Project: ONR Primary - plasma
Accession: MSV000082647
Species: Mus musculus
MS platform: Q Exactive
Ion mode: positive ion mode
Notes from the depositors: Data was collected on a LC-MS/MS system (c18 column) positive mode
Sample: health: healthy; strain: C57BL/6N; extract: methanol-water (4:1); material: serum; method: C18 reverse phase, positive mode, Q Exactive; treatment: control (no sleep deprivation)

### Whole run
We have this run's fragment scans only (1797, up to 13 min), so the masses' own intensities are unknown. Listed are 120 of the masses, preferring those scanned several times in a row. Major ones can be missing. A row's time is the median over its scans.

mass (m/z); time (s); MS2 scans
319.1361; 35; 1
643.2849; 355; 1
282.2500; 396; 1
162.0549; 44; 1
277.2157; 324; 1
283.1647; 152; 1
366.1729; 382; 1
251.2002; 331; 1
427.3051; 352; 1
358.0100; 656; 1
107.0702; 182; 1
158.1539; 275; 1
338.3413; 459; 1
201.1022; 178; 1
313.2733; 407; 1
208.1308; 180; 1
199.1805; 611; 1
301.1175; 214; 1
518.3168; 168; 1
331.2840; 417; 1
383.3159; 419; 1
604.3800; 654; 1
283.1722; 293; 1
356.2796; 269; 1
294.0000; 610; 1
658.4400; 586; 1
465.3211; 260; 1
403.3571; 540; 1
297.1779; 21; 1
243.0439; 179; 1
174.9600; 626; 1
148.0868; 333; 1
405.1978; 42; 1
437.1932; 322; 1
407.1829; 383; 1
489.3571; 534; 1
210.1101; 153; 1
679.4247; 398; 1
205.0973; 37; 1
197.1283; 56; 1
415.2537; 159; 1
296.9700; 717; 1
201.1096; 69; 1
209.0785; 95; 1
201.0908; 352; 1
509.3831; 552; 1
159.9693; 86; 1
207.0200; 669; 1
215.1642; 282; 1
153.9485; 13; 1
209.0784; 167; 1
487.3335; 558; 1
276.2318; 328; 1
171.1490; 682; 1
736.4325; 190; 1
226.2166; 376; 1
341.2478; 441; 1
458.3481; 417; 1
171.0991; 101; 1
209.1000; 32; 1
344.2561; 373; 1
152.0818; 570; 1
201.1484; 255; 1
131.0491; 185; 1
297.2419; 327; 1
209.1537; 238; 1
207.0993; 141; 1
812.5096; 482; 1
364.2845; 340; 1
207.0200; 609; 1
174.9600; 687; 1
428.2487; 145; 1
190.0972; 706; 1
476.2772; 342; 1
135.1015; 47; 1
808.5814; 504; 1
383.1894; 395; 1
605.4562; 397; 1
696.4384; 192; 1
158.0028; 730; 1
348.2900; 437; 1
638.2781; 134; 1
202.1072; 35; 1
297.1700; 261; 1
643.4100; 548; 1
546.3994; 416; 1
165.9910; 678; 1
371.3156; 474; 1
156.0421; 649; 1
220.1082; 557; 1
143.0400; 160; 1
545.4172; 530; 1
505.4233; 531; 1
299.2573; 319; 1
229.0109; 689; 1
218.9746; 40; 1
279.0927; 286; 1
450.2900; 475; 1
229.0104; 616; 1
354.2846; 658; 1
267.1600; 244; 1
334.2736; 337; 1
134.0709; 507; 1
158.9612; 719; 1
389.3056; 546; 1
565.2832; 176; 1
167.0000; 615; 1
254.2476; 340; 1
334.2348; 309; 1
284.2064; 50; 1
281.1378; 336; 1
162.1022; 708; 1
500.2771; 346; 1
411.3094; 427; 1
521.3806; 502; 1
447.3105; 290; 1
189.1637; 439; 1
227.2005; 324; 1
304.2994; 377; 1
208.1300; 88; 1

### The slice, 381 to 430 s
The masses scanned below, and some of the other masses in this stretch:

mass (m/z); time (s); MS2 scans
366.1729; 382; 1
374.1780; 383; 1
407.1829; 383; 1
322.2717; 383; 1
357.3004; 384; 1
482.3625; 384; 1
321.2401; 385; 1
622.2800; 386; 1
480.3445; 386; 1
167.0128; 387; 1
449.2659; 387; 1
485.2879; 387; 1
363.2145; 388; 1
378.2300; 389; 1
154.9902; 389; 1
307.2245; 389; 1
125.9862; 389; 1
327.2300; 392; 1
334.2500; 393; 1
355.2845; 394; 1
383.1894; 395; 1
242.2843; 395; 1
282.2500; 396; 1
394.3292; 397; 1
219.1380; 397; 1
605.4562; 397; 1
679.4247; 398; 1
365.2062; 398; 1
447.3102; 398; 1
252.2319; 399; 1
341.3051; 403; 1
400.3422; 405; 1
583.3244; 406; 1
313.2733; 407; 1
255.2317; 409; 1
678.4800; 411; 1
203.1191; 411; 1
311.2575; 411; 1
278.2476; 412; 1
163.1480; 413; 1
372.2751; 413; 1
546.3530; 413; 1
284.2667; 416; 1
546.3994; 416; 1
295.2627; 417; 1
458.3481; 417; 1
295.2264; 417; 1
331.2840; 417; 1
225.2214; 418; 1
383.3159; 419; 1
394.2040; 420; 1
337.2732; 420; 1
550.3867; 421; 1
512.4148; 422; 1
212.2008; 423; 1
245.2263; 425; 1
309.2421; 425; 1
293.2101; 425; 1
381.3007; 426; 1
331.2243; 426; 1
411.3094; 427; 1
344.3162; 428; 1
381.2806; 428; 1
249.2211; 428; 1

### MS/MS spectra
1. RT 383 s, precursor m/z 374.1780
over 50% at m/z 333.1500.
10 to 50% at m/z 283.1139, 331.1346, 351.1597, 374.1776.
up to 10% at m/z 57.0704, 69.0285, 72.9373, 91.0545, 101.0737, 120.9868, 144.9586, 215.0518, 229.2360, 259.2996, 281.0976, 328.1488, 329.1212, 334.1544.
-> Likely metal adduct ion. Confidence 0.58.

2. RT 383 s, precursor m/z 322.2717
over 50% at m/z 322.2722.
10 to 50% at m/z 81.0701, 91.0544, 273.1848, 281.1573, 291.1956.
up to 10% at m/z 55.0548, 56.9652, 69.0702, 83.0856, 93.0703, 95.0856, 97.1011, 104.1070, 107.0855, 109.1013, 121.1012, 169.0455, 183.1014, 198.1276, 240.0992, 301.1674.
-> C18H37NNaO2+; most likely C18H37NO2 as [M+Na]+. No structure assigned. This ion alone may not settle the call. Confidence 0.86.
Annotated peaks:
  55.0548 = C4H7+
  69.0702 = C5H9+
  81.0701 = C6H9+
  83.0856 = C6H11+
  91.0544 = C7H7+
  93.0703 = C7H9+
  95.0856 = C7H11+
  97.1011 = C7H13+
  104.1070 = C5H14NO+
  107.0855 = C8H11+
  109.1013 = C8H13+
  121.1012 = C9H13+
  322.2722 = C18H37NNaO2+ (precursor)

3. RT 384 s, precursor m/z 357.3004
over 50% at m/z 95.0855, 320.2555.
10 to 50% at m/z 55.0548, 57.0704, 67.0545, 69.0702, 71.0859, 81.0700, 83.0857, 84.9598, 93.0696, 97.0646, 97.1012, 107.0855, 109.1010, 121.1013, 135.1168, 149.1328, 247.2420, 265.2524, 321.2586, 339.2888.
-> Ion formula C21H41O4+; adduct and structure open. Confidence 1.00. Likely class: Glycerolipids.
Annotated peaks:
  55.0548 = C4H7+
  57.0704 = C4H9+
  67.0545 = C5H7+
  69.0702 = C5H9+
  71.0859 = C5H11+
  81.0700 = C6H9+
  83.0857 = C6H11+
  93.0696 = C7H9+
  95.0855 = C7H11+
  97.0646 = C6H9O+
  97.1012 = C7H13+
  107.0855 = C8H11+
  109.1010 = C8H13+
  121.1013 = C9H13+
  135.1168 = C10H15+
  149.1328 = C11H17+
  247.2420 = C18H31+
  265.2524 = C18H33O+ (loss of C3H8O3)
  339.2888 = C21H39O3+ (loss of H2O)

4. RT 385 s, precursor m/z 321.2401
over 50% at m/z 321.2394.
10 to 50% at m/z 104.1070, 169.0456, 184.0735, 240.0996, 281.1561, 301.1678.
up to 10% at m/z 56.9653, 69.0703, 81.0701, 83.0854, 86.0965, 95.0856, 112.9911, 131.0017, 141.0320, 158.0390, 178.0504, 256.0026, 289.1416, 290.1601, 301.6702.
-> Small ions: 104.1070 C5H14NO+, 95.0856 C7H11+, 86.0965 C5H12N+, 83.0854 C6H11+, 81.0701 C6H9+, 69.0703 C5H9+. Possible markers: 104.1070 (choline).

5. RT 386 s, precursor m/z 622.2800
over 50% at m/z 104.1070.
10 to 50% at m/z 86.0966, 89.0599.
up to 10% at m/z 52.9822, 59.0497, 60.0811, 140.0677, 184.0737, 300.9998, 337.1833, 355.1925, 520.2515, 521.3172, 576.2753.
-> Small ions: 104.1070 C5H14NO+, 89.0599 C4H9O2+, 86.0966 C5H12N+, 59.0497 C3H7O+. Possible markers: 104.1070 (choline).

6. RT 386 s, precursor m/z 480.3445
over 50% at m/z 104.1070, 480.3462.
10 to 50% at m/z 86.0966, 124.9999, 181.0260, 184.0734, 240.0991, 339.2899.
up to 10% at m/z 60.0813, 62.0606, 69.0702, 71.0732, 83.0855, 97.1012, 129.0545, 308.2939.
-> Ion formula C24H51NO6P+; adduct and structure open. Confidence 1.00. Likely class: Glycerophospholipids.
Annotated peaks:
  60.0813 = C3H10N+
  62.0606 = C2H8NO+
  86.0966 = C5H12N+
  104.1070 = C5H14NO+
  124.9999 = C2H6O4P+
  181.0260 = C5H10O5P+
  184.0734 = C5H15NO4P+
  240.0991 = C8H19NO5P+
  339.2899 = C21H39O3+
  480.3462 = C24H51NO6P+ (precursor)

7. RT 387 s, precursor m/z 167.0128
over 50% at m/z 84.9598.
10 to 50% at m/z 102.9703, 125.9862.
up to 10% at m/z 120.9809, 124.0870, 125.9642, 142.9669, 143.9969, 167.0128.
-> Likely inorganic or metal-containing ion. Confidence 0.80.

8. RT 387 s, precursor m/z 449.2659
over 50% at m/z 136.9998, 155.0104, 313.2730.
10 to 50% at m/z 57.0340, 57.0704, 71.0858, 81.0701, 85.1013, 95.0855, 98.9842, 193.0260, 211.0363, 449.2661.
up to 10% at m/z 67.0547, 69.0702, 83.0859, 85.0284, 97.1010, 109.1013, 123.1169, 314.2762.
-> Small ions: 109.1013 C8H13+, 95.0855 C7H11+, 85.1013 C6H13+, 83.0859 C6H11+, 81.0701 C6H9+, 71.0858 C5H11+, 69.0702 C5H9+, 57.0704 C4H9+, 57.0340 C3H5O+. Formula candidates: C22H42O7P+ 0.41.

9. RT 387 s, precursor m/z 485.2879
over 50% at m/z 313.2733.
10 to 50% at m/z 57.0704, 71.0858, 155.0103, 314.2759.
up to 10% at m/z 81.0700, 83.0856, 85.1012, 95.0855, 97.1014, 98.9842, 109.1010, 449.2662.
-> Tentative: LPG 16:0 (C22H45O9P, [M+H]+). Compound class: lysophosphatidylglycerol.
Annotated peaks:
  109.1010 = C8H13+
  155.0103 = C3H8O5P+
  313.2733 = C19H37O3+ (loss of C3H9O6P)
  449.2662 = C22H42O7P+ (loss of 2 H2O)

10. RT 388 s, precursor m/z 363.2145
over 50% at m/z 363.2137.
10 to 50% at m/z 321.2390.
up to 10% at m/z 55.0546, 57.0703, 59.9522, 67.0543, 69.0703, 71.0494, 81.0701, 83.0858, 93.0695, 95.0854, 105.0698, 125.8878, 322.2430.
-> Small ions: 105.0698 C8H9+, 95.0854 C7H11+, 93.0695 C7H9+, 83.0858 C6H11+, 81.0701 C6H9+, 71.0494 C4H7O+, 69.0703 C5H9+, 67.0543 C5H7+, 57.0703 C4H9+, 55.0546 C4H7+.

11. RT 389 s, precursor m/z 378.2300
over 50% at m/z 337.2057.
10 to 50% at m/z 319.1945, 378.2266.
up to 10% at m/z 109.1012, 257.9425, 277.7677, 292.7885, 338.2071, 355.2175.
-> Small ions: 109.1012 C8H13+. Formula candidates: C18H36NO5S+ 0.12.

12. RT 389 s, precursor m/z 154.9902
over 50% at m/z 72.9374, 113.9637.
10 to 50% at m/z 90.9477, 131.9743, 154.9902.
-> Likely inorganic or metal-containing ion. Confidence 0.80.

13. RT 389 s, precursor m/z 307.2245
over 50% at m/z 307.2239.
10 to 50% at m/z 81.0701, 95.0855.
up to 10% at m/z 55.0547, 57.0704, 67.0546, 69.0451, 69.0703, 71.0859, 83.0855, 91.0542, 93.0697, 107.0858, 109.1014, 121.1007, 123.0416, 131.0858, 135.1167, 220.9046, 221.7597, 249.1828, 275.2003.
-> Ion formula C17H32NaO3+; adduct and structure open. This ion alone may not settle the call. Confidence 0.95.
Annotated peaks:
  55.0547 = C4H7+
  57.0704 = C4H9+
  67.0546 = C5H7+
  69.0703 = C5H9+
  71.0859 = C5H11+
  81.0701 = C6H9+
  83.0855 = C6H11+
  91.0542 = C7H7+
  93.0697 = C7H9+
  95.0855 = C7H11+
  107.0858 = C8H11+
  109.1014 = C8H13+ (loss of C9H19NaO3)
  121.1007 = C9H13+
  123.0416 = C5H8NaO2+ (loss of C12H24O)
  131.0858 = C10H11+
  135.1167 = C10H15+
  249.1828 = C14H26NaO2+ (loss of C3H6O)
  307.2239 = C17H32NaO3+ (precursor)

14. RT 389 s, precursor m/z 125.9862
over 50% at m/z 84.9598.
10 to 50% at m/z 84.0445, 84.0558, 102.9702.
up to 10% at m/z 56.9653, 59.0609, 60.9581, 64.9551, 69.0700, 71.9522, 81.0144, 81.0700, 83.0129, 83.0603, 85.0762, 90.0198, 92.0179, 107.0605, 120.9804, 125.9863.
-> Likely inorganic or metal-containing ion. Confidence 0.80.

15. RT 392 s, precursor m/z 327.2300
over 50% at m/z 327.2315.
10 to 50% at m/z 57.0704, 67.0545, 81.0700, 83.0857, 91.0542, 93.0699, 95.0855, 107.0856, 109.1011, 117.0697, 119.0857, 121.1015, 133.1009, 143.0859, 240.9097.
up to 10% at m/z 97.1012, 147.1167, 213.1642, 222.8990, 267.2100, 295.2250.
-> Neutral losses: C2H4O2 to 267.2100. Small ions: 147.1167 C11H15+, 133.1009 C10H13+, 121.1015 C9H13+, 119.0857 C9H11+, 117.0697 C9H9+, 109.1011 C8H13+, 107.0856 C8H11+, 97.1012 C7H13+, 95.0855 C7H11+, 93.0699 C7H9+, 91.0542 C7H7+, 83.0857 C6H11+, 81.0700 C6H9+, 67.0545 C5H7+, 57.0704 C4H9+. Possible markers: 91.0542 (benzyl or tropylium). Formula candidates: C20H32NaO2+ 0.11.

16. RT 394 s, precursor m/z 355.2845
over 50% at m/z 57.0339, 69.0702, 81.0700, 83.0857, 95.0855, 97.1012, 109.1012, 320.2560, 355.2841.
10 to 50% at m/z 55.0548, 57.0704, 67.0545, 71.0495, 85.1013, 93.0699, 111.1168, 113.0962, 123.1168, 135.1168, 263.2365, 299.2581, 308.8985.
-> Ion formula C21H39O4+; adduct and structure open. Confidence 1.00.
Annotated peaks:
  55.0548 = C4H7+
  57.0339 = C3H5O+
  57.0704 = C4H9+
  67.0545 = C5H7+
  69.0702 = C5H9+
  71.0495 = C4H7O+
  81.0700 = C6H9+
  83.0857 = C6H11+
  85.1013 = C6H13+
  93.0699 = C7H9+
  95.0855 = C7H11+
  97.1012 = C7H13+
  109.1012 = C8H13+
  111.1168 = C8H15+
  113.0962 = C7H13O+
  123.1168 = C9H15+
  135.1168 = C10H15+
  263.2365 = C18H31O+ (loss of C3H8O3)
  299.2581 = C18H35O3+ (loss of C3H4O)
  355.2841 = C21H39O4+ (precursor)

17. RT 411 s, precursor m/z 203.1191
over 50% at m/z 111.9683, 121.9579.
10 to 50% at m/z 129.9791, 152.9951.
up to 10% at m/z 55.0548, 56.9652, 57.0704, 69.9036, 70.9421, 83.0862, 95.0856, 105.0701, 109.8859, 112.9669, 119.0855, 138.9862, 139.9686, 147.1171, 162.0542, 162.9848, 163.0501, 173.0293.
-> Small ions: 119.0855 C9H11+, 57.0704 C4H9+.

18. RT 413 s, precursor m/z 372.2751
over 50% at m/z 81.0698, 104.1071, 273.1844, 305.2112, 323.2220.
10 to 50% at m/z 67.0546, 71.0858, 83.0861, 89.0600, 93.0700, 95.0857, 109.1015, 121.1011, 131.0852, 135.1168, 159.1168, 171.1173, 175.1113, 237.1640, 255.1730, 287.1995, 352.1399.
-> Ion formula C20H38NO5+; adduct and structure open. Confidence 1.00.
Annotated peaks:
  67.0546 = C5H7+
  71.0858 = C5H11+
  81.0698 = C6H9+
  83.0861 = C6H11+
  93.0700 = C7H9+
  95.0857 = C7H11+
  109.1015 = C8H13+
  121.1011 = C9H13+
  131.0852 = C10H11+
  135.1168 = C10H15+
  159.1168 = C12H15+
  171.1173 = C13H15+
  175.1113 = C12H15O+
  273.1844 = C18H25O2+
  287.1995 = C19H27O2+
  305.2112 = C19H29O3+
  323.2220 = C19H31O4+

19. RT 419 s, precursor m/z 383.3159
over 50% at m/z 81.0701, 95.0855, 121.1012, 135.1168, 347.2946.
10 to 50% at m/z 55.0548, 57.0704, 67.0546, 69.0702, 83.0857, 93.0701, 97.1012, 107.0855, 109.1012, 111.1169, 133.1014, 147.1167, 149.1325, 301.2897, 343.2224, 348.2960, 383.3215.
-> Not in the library, but it fragments like Acaranoic acid (CCCCCCCCCCC1CC(C(=O)O)C(C)C(=O)O1) offset by +84.0939 = +C6H12. 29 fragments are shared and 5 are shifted. That gives C23H42O4 ([M+H]+). The link is tentative.
Annotated peaks:
  55.0548 = C4H7+
  57.0704 = C4H9+
  67.0546 = C5H7+
  69.0702 = C5H9+
  81.0701 = C6H9+
  83.0857 = C6H11+
  93.0701 = C7H9+
  95.0855 = C7H11+
  97.1012 = C7H13+
  107.0855 = C8H11+
  109.1012 = C8H13+
  111.1169 = C8H15+
  121.1012 = C9H13+
  133.1014 = C10H13+
  135.1168 = C10H15+
  147.1167 = C11H15+
  149.1325 = C11H17+
  301.2897 = C22H37+
  347.2946 = C23H39O2+ (loss of 2 H2O)

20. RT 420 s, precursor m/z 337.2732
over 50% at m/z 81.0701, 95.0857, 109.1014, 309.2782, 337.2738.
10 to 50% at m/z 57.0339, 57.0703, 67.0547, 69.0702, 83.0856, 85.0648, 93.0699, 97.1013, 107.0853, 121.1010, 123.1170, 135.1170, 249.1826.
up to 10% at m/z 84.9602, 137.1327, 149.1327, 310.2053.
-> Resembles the [M+H-H2O]+ spectrum of MG 16:1 (m/z 311.2581); the precursor differs by +C2H2. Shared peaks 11, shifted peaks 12. That gives C21H37O3+. The scaffold is a hypothesis.
Annotated peaks:
  57.0339 = C3H5O+
  57.0703 = C4H9+
  67.0547 = C5H7+
  69.0702 = C5H9+
  81.0701 = C6H9+
  83.0856 = C6H11+
  85.0648 = C5H9O+
  93.0699 = C7H9+
  95.0857 = C7H11+
  97.1013 = C7H13+
  107.0853 = C8H11+
  109.1014 = C8H13+
  121.1010 = C9H13+
  123.1170 = C9H15+
  135.1170 = C10H15+
  137.1327 = C10H17+
  149.1327 = C11H17+ (loss of C10H20O3)
  337.2738 = C21H37O3+ (precursor)

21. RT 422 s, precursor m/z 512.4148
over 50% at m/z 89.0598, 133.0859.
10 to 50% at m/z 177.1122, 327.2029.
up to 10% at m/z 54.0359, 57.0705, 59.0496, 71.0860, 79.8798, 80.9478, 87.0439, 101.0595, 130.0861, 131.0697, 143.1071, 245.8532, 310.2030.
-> C26H58NO8+; most likely C26H54O8 as [M+NH4]+. No structure assigned. Confidence 0.95.
Annotated peaks:
  87.0439 = C4H7O2+
  89.0598 = C4H9O2+
  133.0859 = C6H13O3+
  177.1122 = C8H17O4+

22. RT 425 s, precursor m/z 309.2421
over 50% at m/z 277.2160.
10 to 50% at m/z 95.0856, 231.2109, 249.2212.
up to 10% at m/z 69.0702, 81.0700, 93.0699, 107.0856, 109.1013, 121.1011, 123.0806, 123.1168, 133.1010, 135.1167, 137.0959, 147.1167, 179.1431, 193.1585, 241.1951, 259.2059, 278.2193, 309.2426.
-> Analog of Methyl jasmonate (CCC=CCC1C(=O)CCC1CC(=O)OC); mass difference +84.0939, +C6H12. (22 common, 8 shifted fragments) That gives C19H32O3 ([M+H]+). The scaffold is a hypothesis.
Annotated peaks:
  69.0702 = C5H9+
  81.0700 = C6H9+
  93.0699 = C7H9+
  95.0856 = C7H11+
  107.0856 = C8H11+
  109.1013 = C8H13+
  121.1011 = C9H13+ (loss of C10H20O3)
  123.0806 = C8H11O+ (loss of C11H22O2)
  123.1168 = C9H15+ (loss of C10H18O3)
  133.1010 = C10H13+ (loss of C9H20O3)
  147.1167 = C11H15+ (loss of C8H18O3)
  179.1431 = C12H19O+ (loss of C7H14O2)
  193.1585 = C13H21O+ (loss of C6H12O2)
  231.2109 = C17H27+ (loss of C2H6O3)
  249.2212 = C17H29O+ (loss of C2H4O2)
  259.2059 = C18H27O+
  277.2160 = C18H29O2+ (loss of CH4O)
  309.2426 = C19H33O3+ (precursor)

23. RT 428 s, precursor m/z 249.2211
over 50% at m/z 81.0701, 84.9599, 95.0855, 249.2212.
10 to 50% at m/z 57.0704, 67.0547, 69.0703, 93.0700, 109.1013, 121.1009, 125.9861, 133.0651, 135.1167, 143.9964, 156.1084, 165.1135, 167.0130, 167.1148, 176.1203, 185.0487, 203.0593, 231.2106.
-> Ion formula C17H29O+; adduct and structure open. Confidence 0.99.
Annotated peaks:
  57.0704 = C4H9+ (loss of C13H20O)
  67.0547 = C5H7+ (loss of C12H22O)
  69.0703 = C5H9+ (loss of C12H20O)
  81.0701 = C6H9+ (loss of C11H20O)
  93.0700 = C7H9+ (loss of C10H20O)
  95.0855 = C7H11+ (loss of C10H18O)
  109.1013 = C8H13+ (loss of C9H16O)
  121.1009 = C9H13+ (loss of C8H16O)
  135.1167 = C10H15+ (loss of C7H14O)
  231.2106 = C17H27+ (loss of H2O)
  249.2212 = C17H29O+ (precursor)

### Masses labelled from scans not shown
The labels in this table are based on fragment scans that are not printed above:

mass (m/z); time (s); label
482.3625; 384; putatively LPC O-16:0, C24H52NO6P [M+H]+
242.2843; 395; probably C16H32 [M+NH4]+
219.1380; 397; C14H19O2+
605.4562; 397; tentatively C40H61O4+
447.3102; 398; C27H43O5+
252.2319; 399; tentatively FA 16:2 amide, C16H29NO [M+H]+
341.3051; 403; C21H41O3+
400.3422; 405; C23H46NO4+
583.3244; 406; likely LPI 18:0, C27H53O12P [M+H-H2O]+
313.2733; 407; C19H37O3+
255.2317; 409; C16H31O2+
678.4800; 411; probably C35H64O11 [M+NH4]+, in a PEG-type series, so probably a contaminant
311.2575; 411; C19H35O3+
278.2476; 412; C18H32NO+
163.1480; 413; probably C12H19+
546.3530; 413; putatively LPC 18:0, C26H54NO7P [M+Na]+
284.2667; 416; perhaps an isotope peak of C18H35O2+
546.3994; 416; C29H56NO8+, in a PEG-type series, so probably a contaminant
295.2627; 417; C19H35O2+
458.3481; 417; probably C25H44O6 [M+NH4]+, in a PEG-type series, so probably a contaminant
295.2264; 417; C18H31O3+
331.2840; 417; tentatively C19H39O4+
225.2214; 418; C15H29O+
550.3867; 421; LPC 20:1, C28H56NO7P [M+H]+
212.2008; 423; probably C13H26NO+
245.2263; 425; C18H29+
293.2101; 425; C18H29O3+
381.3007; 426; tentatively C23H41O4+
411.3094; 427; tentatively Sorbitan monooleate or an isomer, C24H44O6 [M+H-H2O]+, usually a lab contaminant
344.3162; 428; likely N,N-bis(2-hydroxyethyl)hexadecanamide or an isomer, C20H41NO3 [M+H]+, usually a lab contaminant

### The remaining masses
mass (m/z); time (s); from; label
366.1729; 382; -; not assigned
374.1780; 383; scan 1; probably a metal adduct ion
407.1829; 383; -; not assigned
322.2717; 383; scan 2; probably C18H37NO2 [M+Na]+
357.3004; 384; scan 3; C21H41O4+
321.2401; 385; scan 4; not assigned
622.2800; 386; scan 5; not assigned
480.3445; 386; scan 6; C24H51NO6P+
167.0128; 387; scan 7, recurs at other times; probably an inorganic or metal-containing ion (perhaps background, or a peak's tail)
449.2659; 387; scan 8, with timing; probably [M+H-2H2O]+ of the molecule that gives 485.2879 (tentatively LPG 16:0 or an isomer)
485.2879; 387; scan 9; tentatively LPG 16:0 or an isomer, C22H45O9P [M+H]+
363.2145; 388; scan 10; not assigned
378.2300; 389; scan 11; not assigned
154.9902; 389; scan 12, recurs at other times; probably an inorganic or metal-containing ion (perhaps background, or a peak's tail)
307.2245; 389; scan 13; probably C17H32NaO3+
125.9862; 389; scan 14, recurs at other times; probably an inorganic or metal-containing ion (perhaps background, or a peak's tail)
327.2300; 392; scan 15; not assigned
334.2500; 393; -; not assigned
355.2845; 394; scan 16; C21H39O4+
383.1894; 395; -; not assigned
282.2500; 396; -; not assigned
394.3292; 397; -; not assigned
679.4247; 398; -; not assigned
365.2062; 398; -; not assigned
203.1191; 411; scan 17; not assigned
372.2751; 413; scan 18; C20H38NO5+
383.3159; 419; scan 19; probably C23H42O4 [M+H]+
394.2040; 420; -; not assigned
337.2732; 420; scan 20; C21H37O3+
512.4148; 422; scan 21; probably C26H54O8 [M+NH4]+
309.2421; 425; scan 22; probably C19H32O3 [M+H]+
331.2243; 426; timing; probably [M+Na]+ of the molecule that gives 309.2421 (C19H32O3)
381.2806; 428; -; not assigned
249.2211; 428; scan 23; C17H29O+

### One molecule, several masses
- At 387 s, 2 masses probably come from one molecule, tentatively LPG 16:0 or an isomer (C22H45O9P): 485.2879 [M+H]+ and 449.2659 [M+H-2H2O]+.
- At 425 s, 2 masses probably come from one molecule, C19H32O3: 309.2421 [M+H]+ and 331.2243 [M+Na]+.